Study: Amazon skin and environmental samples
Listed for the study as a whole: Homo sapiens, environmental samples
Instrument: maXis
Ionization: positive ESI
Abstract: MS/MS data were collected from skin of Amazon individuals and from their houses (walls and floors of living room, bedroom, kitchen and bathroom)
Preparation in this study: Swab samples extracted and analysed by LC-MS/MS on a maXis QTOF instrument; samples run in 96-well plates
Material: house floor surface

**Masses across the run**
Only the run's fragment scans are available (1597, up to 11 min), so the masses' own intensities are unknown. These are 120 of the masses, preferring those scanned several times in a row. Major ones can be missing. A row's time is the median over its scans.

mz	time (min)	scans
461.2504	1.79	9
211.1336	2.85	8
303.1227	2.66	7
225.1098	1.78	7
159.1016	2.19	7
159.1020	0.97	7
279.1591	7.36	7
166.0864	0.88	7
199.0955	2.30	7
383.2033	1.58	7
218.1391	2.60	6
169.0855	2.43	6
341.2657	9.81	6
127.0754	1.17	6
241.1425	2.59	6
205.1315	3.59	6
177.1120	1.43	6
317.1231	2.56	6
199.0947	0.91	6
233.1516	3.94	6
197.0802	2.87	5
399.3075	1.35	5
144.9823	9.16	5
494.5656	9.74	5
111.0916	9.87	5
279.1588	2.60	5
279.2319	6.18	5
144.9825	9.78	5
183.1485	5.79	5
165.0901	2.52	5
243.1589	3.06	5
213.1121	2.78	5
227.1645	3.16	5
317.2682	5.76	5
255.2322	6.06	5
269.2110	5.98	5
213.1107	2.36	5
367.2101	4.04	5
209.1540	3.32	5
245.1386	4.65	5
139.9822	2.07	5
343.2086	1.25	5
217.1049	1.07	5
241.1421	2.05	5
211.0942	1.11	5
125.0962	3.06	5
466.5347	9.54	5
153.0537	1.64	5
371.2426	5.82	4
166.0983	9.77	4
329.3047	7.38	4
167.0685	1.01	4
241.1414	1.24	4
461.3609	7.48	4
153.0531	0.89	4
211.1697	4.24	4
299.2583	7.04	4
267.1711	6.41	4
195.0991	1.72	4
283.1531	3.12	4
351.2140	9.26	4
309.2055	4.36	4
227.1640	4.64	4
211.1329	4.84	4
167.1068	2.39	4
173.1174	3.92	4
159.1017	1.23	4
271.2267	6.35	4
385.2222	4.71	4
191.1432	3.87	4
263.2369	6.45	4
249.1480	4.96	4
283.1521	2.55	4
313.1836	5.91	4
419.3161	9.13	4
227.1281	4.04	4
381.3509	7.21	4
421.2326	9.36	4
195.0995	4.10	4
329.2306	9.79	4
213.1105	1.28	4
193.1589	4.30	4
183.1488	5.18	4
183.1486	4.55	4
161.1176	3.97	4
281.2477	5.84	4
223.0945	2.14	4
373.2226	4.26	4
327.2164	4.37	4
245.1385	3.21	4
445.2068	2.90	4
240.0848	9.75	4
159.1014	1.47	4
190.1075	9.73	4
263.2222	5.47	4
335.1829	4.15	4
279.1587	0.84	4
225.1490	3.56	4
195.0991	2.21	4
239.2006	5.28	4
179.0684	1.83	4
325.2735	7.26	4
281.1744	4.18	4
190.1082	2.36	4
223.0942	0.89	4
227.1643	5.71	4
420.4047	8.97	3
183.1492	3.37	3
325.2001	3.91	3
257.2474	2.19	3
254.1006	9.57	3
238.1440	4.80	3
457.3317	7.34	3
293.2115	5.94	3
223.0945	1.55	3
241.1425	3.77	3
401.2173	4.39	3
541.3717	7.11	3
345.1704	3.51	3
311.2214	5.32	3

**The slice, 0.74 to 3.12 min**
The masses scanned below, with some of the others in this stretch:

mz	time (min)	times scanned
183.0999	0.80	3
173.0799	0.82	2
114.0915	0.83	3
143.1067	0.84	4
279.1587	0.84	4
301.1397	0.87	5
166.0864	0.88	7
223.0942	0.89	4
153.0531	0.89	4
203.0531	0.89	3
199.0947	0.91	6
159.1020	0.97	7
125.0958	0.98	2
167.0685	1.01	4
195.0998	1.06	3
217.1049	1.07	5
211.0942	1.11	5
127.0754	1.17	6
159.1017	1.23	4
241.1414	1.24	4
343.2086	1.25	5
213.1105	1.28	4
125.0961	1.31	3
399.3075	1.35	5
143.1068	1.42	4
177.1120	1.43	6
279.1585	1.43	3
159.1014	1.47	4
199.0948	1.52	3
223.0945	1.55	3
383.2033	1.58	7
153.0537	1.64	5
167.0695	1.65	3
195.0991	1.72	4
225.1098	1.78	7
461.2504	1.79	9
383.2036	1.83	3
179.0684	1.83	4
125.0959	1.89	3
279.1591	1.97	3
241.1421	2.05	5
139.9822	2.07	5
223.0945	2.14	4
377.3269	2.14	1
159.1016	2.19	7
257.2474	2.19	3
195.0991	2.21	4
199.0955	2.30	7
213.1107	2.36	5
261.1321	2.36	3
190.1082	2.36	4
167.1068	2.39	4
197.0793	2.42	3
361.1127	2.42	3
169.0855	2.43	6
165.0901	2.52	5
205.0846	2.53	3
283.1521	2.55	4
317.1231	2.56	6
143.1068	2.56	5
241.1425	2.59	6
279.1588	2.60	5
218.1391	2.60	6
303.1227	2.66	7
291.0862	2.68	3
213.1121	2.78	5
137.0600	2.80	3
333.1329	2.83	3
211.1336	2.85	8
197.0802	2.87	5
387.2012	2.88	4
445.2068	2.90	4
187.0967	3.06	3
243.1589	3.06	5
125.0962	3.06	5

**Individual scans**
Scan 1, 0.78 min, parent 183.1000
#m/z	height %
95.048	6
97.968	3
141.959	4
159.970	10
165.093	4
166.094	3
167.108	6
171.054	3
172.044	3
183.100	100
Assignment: Ion formula probably C6H11N6O+. This scan alone may not settle the call.

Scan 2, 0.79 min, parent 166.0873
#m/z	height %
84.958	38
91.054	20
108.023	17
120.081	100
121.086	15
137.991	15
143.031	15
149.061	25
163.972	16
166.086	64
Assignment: Ion C9H12NO2+, likely [M+H]+ of C9H11NO2; structure open. Much of the strong signal is not assigned to this ion.

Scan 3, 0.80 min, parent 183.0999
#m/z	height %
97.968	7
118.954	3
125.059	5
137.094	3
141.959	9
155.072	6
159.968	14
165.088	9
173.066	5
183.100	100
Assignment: Ion formula probably C6H11N6O+. This scan alone may not settle the call.

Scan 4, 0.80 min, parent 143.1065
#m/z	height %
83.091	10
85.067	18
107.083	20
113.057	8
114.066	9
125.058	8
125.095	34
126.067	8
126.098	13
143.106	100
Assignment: Ion C8H15O2+, likely [M+H]+ of C8H14O2; structure open.

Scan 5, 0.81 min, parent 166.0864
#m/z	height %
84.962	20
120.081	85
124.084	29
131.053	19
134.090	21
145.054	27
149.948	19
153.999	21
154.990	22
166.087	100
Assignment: Ion C9H12NO2+, likely [M+H]+ of C9H11NO2; structure open. Much of the strong signal is not assigned to this ion.

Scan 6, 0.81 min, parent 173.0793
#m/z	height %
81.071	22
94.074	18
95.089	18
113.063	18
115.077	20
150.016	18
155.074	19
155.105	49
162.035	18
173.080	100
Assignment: Ion formula probably C6H14NaO4+. The call may need more than this one scan.

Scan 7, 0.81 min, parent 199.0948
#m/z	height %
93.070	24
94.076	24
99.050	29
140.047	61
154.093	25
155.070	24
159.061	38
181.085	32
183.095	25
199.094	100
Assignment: Ion formula probably C8H16NaO4+. Another ion of the same compound would help confirm this. Much of the strong signal is not assigned to this ion.

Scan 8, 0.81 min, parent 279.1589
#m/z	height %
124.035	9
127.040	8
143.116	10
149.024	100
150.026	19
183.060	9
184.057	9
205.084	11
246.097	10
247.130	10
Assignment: Tentatively Dibutyl phthalate, CCCCOC(=O)c1ccccc1C(=O)OCCCC or a related isomer (C16H22O4, [M+H]+). Estimated probability 0.52. Class: Benzene and substituted derivatives.
Peaks:
  m/z 127.040 C6H7O3+ (loss of C10H16O)
  m/z 149.024 C8H5O3+ (loss of C8H18O)
Structure candidates for C16H22O4 [M+H]+, most likely first:
  Dibutyl phthalate, CCCCOC(=O)c1ccccc1C(=O)OCCCC 19%
  Butyl isobutyl phthalate, CCCCOC(=O)c1ccccc1C(=O)OCC(C)C 7%
  something else 74%

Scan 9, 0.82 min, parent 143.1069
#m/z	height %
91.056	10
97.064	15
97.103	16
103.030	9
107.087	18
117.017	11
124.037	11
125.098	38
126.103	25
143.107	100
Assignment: Ion formula C8H15O2+; adduct and structure open. This scan alone may not settle the call.

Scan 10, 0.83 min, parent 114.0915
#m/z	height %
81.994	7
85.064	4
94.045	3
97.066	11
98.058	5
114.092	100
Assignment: Ion formula C6H12NO+; adduct and structure open.

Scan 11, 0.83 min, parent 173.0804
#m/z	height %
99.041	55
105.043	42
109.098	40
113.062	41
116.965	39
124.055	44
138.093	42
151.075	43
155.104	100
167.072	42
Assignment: No annotation.

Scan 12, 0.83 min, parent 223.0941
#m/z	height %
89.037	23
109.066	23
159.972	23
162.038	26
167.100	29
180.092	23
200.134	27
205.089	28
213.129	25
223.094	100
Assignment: Ion formula probably C10H16NaO4+. This scan alone may not settle the call. Much of the strong signal is not assigned to this ion.

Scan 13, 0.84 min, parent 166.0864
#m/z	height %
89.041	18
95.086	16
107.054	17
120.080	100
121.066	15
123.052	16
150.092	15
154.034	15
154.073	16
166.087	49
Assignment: Ion C9H12NO2+, likely [M+H]+ of C9H11NO2; structure open. Much of the strong signal is not assigned to this ion.

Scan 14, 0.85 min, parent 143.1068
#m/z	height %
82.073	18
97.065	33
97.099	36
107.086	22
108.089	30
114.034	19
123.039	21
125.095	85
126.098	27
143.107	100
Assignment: Ion C8H15O2+, likely [M+H]+ of C8H14O2; structure open.

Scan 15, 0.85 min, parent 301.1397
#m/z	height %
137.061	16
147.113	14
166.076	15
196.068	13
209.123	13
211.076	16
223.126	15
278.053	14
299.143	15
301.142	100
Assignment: Ion formula probably C16H22NaO4+. This scan alone may not settle the call.

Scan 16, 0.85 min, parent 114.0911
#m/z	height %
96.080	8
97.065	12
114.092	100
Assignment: Ion C6H12NO+, likely [M+H]+ of C6H11NO; structure open. This scan alone may not settle the call. Estimated probability 0.84.
Peaks:
  m/z 96.080 C6H10N+ (loss of H2O)
  m/z 97.065 C6H9O+ (loss of NH3)
  m/z 114.092 C6H12NO+ (precursor)

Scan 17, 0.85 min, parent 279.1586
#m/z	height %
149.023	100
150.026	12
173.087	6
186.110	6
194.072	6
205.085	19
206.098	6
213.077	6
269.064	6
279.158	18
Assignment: Tentatively Dibutyl phthalate, CCCCOC(=O)c1ccccc1C(=O)OCCCC or a related isomer (C16H22O4, [M+H]+). Estimated probability 0.52. Class: Benzene and substituted derivatives.
Peaks:
  m/z 149.023 C8H5O3+ (loss of C8H18O)
  m/z 205.085 C12H13O3+ (loss of C4H10O)
  m/z 279.158 C16H23O4+ (precursor)
Structure candidates for C16H22O4 [M+H]+, most likely first:
  Dibutyl phthalate, CCCCOC(=O)c1ccccc1C(=O)OCCCC 23%
  something else 77%

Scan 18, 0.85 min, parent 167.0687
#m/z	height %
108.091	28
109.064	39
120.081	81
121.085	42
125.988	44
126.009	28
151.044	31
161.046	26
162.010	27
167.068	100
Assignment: Not annotated.

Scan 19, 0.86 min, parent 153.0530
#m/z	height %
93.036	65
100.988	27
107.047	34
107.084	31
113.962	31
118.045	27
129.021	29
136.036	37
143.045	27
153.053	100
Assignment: Ion formula probably C6H10NaO3+. This scan alone may not settle the call. Much of the strong signal is not assigned to this ion.

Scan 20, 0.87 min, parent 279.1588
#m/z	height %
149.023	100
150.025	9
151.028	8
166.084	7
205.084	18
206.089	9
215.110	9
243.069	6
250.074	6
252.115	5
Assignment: Tentatively Dibutyl phthalate, CCCCOC(=O)c1ccccc1C(=O)OCCCC or a related isomer (C16H22O4, [M+H]+). Estimated probability 0.52. Class: Benzene and substituted derivatives.
Peaks:
  m/z 149.023 C8H5O3+ (loss of C8H18O)
Structure candidates for C16H22O4 [M+H]+, most likely first:
  Dibutyl phthalate, CCCCOC(=O)c1ccccc1C(=O)OCCCC 24%
  something else 76%

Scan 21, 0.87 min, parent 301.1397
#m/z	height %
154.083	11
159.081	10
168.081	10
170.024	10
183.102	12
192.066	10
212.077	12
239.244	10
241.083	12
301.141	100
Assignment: Ion formula probably C16H22NaO4+. This scan alone may not settle the call.

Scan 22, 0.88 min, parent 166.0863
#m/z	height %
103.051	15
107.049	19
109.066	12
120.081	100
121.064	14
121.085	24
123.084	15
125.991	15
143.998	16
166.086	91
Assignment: Ion C9H12NO2+, likely [M+H]+ of C9H11NO2; structure open.

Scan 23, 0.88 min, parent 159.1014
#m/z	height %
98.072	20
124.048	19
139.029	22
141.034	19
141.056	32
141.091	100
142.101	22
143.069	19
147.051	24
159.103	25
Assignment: Ion formula C8H15O3+; adduct and structure open.

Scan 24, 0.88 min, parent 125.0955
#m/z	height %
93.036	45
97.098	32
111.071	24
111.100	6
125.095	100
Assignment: Ion formula probably C8H13O+. This scan alone may not settle the call.

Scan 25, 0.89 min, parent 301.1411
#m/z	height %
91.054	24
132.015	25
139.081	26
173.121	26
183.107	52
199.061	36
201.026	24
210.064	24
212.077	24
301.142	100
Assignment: Ion formula probably C16H22NaO4+. This scan alone may not settle the call. Much of the strong signal is not assigned to this ion.

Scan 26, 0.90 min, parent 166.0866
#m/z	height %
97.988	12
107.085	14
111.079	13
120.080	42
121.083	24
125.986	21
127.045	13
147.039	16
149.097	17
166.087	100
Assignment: Ion C9H12NO2+, likely [M+H]+ of C9H11NO2; structure open.

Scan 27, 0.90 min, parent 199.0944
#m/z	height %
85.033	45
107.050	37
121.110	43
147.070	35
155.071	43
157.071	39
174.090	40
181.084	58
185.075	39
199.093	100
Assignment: Ion formula C8H16NaO4+; adduct and structure open. Another ion of the same compound would help confirm this.

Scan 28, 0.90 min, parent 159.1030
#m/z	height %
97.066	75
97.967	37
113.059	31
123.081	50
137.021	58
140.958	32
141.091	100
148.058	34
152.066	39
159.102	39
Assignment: Losses from the precursor: H2O to 141.091, 2 H2O to 123.081. Small ions: 141.091 C8H13O2+.

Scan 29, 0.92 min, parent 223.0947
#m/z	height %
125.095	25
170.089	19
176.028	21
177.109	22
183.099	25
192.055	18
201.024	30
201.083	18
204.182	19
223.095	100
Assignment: Ion formula probably C10H16NaO4+. This scan alone may not settle the call. Much of the strong signal is not assigned to this ion.

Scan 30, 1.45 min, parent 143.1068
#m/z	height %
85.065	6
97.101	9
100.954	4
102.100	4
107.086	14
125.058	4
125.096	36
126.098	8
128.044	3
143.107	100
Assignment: Ion formula C8H15O2+; adduct and structure open. Estimated probability 1.00.
Peaks:
  m/z 85.065 C5H9O+ (loss of C3H6O)
  m/z 97.101 C7H13+ (loss of CH2O2)
  m/z 107.086 C8H11+ (loss of 2 H2O)
  m/z 125.096 C8H13O+ (loss of H2O)
  m/z 143.107 C8H15O2+ (precursor)
Structure candidates for C8H14O2 [M+H]+, most likely first:
  CCCC1CCCC(=O)O1 12%
  gamma-Octanolactone, CCCCC1CCC(=O)O1 6%
  9-oxabicyclo[3.3.1]nonan-2-ol, OC1CCC2CCCC1O2 5%
  something else 77%

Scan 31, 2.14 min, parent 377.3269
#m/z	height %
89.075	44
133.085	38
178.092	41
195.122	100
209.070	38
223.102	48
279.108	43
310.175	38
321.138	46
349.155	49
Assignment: Ion formula probably C21H45O5+. Much of the strong signal is not assigned to this ion.

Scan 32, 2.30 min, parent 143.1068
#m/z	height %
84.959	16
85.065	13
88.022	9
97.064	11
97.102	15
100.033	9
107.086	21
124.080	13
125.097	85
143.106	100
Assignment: Ion formula C8H15O2+; adduct and structure open. Estimated probability 1.00.
Peaks:
  m/z 85.065 C5H9O+ (loss of C3H6O)
  m/z 97.064 C6H9O+ (loss of C2H6O)
  m/z 97.102 C7H13+ (loss of CH2O2)
  m/z 107.086 C8H11+ (loss of 2 H2O)
  m/z 125.097 C8H13O+ (loss of H2O)
  m/z 143.106 C8H15O2+ (precursor)
Structure candidates for C8H14O2 [M+H]+, most likely first:
  CCCC1CCCC(=O)O1 9%
  gamma-Octanolactone, CCCCC1CCC(=O)O1 7%
  6,7-dimethyloxepan-2-one, CC1CCCC(=O)OC1C 5%
  something else 79%

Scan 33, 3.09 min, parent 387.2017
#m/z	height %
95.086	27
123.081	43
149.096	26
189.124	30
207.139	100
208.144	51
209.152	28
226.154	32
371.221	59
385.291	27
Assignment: Ion C19H31O8+, likely [M+H]+ of C19H30O8; structure open.

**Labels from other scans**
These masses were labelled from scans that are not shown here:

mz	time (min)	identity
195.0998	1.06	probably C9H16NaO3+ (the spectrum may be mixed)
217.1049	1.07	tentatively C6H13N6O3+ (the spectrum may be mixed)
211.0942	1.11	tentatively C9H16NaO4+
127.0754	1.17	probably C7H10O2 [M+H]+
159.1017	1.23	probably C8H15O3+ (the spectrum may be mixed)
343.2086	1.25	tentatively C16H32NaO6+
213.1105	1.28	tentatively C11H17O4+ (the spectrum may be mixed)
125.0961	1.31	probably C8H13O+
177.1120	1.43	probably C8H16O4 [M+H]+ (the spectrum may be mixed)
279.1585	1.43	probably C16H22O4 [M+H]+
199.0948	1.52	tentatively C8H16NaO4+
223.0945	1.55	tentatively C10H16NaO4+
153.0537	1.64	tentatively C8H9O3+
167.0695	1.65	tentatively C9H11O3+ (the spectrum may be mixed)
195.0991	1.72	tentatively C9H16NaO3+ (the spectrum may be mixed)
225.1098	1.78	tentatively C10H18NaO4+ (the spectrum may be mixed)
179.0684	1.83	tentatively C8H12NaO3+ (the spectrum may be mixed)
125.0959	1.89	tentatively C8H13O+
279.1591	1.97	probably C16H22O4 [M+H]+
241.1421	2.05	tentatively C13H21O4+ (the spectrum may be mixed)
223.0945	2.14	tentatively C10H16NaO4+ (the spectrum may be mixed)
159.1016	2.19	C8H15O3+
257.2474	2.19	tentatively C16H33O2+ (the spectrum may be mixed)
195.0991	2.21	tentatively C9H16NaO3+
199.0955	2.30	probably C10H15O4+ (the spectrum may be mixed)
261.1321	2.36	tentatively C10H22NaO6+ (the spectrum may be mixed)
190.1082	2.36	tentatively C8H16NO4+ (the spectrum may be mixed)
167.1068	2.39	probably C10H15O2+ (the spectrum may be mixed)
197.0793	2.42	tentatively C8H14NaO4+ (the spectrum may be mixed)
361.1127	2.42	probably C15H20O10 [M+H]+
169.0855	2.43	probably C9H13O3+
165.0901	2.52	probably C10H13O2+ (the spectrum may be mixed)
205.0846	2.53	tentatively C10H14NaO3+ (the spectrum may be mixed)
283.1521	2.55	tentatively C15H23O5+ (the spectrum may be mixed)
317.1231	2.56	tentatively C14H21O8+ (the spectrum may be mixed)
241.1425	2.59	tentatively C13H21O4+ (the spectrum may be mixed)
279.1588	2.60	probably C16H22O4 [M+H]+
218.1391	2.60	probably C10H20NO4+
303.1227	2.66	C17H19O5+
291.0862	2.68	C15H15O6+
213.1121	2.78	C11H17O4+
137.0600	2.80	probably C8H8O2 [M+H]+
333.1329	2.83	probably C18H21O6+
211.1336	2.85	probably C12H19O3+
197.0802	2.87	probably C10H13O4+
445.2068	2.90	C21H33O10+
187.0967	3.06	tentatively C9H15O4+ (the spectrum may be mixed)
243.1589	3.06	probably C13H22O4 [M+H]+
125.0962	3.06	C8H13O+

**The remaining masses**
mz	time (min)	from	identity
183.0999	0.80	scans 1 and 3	tentatively C6H11N6O+
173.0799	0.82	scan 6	tentatively C6H14NaO4+
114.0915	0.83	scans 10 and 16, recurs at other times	probably C6H11NO [M+H]+ (perhaps background, or a peak's tail)
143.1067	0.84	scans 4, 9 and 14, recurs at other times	probably C8H14O2 [M+H]+ (perhaps background, or a peak's tail)
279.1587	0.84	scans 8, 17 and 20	tentatively Dibutyl phthalate or an isomer, C16H22O4 [M+H]+, usually a lab contaminant
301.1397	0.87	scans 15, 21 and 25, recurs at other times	tentatively C16H22NaO4+ (perhaps background, or a peak's tail)
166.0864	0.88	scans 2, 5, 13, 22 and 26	probably C9H11NO2 [M+H]+ (the spectrum may be mixed)
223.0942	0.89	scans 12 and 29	tentatively C10H16NaO4+ (the spectrum may be mixed)
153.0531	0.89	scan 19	tentatively C6H10NaO3+ (the spectrum may be mixed)
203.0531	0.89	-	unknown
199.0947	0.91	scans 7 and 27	tentatively C8H16NaO4+ (the spectrum may be mixed)
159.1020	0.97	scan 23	probably C8H15O3+
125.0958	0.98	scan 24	tentatively C8H13O+
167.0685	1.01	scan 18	unknown
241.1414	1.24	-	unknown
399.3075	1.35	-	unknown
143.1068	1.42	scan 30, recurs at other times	C8H15O2+ (perhaps background, or a peak's tail)
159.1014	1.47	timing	probably [M+H-H2O]+ of the molecule that gives 177.1120 (C8H16O4)
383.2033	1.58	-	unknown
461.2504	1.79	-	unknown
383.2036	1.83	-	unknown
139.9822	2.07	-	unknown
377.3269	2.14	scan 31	tentatively C21H45O5+ (the spectrum may be mixed)
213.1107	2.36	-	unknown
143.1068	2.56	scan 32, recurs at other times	C8H15O2+ (perhaps background, or a peak's tail)
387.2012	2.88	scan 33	probably C19H30O8 [M+H]+

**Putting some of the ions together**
- At 1.43 min, 2 masses probably come from one molecule, C8H16O4: 177.1120 [M+H]+ and 159.1014 [M+H-H2O]+.